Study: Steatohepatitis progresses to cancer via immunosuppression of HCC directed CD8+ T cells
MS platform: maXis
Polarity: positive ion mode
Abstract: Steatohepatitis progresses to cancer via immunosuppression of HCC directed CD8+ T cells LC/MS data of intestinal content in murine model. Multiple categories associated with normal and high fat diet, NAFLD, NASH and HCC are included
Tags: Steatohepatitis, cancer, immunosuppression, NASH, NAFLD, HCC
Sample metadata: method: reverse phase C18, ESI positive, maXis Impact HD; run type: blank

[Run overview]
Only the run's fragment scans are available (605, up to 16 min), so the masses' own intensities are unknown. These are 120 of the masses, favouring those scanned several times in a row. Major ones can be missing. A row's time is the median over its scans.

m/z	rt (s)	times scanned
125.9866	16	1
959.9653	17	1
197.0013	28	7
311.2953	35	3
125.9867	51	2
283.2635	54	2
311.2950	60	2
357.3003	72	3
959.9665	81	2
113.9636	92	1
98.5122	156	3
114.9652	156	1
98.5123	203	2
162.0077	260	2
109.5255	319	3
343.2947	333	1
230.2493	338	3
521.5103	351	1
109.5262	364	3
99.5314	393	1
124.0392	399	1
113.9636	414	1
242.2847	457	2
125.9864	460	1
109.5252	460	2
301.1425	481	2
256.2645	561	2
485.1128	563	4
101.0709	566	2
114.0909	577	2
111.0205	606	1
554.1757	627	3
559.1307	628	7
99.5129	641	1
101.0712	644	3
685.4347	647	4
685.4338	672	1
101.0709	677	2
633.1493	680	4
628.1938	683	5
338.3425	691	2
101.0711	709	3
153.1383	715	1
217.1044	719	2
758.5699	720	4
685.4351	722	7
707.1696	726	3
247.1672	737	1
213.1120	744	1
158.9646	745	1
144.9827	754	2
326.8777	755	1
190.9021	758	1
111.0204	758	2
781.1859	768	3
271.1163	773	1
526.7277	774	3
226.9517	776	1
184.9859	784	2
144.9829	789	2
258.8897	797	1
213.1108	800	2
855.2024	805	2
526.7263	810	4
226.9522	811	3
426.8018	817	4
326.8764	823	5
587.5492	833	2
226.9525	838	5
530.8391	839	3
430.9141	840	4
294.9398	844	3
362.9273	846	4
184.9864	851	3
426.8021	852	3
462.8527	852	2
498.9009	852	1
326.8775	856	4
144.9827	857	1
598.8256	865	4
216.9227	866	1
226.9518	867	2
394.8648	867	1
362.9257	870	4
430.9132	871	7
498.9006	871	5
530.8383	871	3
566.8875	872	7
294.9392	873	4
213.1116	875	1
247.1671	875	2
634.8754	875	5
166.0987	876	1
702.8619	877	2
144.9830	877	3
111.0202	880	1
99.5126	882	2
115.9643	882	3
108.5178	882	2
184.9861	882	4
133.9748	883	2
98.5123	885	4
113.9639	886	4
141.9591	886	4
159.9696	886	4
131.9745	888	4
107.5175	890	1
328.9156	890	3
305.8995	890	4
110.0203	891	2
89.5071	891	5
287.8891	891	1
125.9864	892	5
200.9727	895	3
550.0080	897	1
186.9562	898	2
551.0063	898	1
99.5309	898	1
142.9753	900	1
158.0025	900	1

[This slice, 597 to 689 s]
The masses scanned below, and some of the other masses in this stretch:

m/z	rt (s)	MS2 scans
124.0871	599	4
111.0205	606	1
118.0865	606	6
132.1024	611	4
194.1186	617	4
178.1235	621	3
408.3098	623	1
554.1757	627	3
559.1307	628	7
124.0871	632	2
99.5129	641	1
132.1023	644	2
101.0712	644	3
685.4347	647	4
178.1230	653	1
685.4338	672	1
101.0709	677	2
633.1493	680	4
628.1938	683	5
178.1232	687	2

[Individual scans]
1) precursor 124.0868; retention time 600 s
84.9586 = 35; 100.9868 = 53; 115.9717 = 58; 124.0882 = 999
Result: Tentative composition C6H10N3+. A better scan would help confirm this.

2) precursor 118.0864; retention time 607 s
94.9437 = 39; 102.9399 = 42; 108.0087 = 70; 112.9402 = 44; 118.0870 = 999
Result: Tentative composition C5H12NO2+.

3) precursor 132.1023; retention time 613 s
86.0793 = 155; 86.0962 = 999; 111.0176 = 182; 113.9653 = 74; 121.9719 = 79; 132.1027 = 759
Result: Tentatively Leucine, CC(C)CC(N)C(=O)O or a related isomer (C6H13NO2, [M+H]+). Likely class: Carboxylic acids and derivatives. A better scan would help confirm this.
Peak assignments:
  86.0962 C5H12N+ (CH2O2 lost)
  132.1027 C6H14NO2+ (precursor)

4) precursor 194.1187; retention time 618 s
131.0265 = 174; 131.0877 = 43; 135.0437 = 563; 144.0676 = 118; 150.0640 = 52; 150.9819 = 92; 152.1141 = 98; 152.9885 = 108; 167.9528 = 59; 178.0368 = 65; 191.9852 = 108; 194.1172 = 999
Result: The ion is C11H16NO2+. A better scan would help confirm this.

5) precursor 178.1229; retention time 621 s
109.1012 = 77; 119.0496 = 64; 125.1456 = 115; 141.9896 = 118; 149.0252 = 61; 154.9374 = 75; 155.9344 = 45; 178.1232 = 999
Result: The ion is C11H16NO+. A better scan would help confirm this.

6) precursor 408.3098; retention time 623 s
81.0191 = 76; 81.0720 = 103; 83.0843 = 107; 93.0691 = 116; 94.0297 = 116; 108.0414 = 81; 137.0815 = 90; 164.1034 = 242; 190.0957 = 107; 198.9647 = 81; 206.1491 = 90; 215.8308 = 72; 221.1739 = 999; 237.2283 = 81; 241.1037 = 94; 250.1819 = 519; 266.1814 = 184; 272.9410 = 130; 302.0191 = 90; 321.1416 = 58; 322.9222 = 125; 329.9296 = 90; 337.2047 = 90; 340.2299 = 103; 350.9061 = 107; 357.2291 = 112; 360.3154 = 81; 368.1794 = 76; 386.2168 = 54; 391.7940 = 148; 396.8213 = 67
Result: Formula candidates: C24H42NO4+, score 0.44.

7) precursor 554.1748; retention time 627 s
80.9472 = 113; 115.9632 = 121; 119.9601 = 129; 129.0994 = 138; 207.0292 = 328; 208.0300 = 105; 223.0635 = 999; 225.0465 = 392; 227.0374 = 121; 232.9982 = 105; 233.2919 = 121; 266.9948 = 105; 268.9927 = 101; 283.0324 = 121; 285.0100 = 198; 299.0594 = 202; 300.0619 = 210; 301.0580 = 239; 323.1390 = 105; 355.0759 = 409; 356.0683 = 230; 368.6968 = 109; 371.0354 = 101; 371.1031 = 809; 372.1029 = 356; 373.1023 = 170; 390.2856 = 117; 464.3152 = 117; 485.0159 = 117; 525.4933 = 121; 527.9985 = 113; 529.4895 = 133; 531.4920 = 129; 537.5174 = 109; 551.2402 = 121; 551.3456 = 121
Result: Reads as siloxane background ion.

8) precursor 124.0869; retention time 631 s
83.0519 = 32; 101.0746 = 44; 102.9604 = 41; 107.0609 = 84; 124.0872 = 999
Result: Ion C6H10N3+, likely [M+H]+ of C6H9N3; structure open.

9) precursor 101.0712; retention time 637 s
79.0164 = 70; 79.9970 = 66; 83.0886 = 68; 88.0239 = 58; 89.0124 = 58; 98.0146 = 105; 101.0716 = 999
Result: Tentative composition C4H9N2O+.

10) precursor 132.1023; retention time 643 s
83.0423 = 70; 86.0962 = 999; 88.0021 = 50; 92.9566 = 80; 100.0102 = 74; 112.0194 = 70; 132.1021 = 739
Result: Ion C6H14NO2+, likely [M+H]+ of C6H13NO2; structure open. Likely class: Carboxylic acids and derivatives. A better scan would help confirm this.
Peak assignments:
  86.0962 C5H12N+ (CH2O2 lost)
  132.1021 C6H14NO2+ (precursor)
Structure candidates for C6H13NO2 [M+H]+, most likely first:
  Leucine, CC(C)CC(N)C(=O)O (0.45)
  Isoleucine, CCC(C)C(N)C(=O)O (0.09)
  other (0.46)

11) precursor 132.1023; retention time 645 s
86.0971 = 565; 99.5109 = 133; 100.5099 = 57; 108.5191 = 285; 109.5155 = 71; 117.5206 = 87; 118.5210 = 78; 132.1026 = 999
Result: The ion is C6H14NO2+. A better scan would help confirm this.

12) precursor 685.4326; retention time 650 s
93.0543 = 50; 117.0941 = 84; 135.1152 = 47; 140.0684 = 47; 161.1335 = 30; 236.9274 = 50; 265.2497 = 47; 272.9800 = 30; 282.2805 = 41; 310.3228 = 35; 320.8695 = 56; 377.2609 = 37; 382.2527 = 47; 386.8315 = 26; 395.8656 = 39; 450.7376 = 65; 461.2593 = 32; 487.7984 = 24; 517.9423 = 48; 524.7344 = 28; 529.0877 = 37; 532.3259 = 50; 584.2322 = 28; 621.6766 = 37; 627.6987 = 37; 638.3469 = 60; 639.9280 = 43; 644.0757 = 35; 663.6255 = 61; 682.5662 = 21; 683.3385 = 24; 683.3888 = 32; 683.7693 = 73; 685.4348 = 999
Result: Tentative composition C42H63NaO4P+. This ion alone may not settle the call.

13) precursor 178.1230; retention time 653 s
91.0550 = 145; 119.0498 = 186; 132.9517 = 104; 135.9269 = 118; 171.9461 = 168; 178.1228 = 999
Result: The ion is C11H16NO+.

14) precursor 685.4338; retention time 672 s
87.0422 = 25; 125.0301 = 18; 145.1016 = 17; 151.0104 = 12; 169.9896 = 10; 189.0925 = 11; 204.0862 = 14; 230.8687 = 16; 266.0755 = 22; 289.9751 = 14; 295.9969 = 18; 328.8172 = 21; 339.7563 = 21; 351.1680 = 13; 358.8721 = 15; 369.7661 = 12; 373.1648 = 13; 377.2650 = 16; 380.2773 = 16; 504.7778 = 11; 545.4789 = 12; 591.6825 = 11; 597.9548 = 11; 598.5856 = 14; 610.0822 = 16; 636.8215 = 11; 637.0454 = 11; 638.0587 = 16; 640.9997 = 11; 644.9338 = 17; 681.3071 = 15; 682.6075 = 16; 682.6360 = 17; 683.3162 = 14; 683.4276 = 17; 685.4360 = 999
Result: The ion is C42H63NaO4P+. This ion alone may not settle the call.

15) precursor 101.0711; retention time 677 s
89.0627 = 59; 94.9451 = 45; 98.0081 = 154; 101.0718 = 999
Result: Tentative composition C4H9N2O+. A better scan would help confirm this.

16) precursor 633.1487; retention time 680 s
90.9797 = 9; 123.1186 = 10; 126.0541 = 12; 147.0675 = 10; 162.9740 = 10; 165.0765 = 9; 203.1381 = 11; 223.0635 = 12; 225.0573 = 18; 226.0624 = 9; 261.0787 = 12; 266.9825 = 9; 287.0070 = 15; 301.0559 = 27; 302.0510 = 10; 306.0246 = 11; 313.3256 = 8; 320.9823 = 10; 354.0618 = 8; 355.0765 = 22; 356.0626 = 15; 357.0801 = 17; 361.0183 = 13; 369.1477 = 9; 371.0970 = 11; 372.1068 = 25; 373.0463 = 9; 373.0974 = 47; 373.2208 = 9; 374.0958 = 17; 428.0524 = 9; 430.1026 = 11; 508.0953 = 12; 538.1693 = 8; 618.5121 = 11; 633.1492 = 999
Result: Tentative composition C27H30NaO16+. This ion alone may not settle the call.
Peak assignments:
  90.9797 C3NaO2+
  165.0765 C6H13O5+
  261.0787 C7H17O10+
  320.9823 C11H6NaO10+
  355.0765 C17H16NaO7+
  633.1492 C27H30NaO16+ (precursor)

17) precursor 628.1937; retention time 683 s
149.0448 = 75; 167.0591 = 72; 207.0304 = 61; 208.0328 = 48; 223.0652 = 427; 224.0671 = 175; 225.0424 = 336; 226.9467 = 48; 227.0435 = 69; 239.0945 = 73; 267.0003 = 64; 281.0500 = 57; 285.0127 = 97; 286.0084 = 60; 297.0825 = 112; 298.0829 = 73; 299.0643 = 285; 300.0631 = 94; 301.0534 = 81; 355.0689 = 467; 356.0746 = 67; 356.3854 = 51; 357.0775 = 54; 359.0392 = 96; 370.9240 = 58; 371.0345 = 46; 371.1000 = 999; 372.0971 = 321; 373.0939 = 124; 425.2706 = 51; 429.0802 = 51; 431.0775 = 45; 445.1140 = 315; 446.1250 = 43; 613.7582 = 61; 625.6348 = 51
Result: Reads as siloxane background ion.

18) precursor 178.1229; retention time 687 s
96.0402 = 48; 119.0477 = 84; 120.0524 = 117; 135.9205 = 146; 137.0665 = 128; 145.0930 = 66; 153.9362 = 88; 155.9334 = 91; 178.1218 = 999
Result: The ion is C11H16NO+. A better scan would help confirm this.

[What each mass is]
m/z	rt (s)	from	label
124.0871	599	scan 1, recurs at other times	tentatively C6H10N3+ (perhaps background, or a peak's tail)
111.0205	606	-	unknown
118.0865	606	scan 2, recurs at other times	tentatively C5H12NO2+ (perhaps background, or a peak's tail)
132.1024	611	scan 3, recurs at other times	tentatively Leucine or an isomer, C6H13NO2 [M+H]+ (perhaps background, or a peak's tail)
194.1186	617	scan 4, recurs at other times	probably C11H16NO2+ (perhaps background, or a peak's tail)
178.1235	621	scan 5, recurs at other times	probably C11H16NO+ (perhaps background, or a peak's tail)
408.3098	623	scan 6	unknown
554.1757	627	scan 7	probably a siloxane background ion
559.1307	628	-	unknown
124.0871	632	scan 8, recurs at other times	probably C6H9N3 [M+H]+ (perhaps background, or a peak's tail)
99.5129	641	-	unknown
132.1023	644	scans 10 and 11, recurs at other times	probably C6H13NO2 [M+H]+ (perhaps background, or a peak's tail)
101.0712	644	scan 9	tentatively C4H9N2O+
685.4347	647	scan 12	tentatively C42H63NaO4P+
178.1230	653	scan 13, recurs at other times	probably C11H16NO+ (perhaps background, or a peak's tail)
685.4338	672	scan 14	probably C42H63NaO4P+
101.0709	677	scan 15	tentatively C4H9N2O+
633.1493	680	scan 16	tentatively C27H30NaO16+
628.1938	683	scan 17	probably a siloxane background ion
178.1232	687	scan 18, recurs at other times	probably C11H16NO+ (perhaps background, or a peak's tail)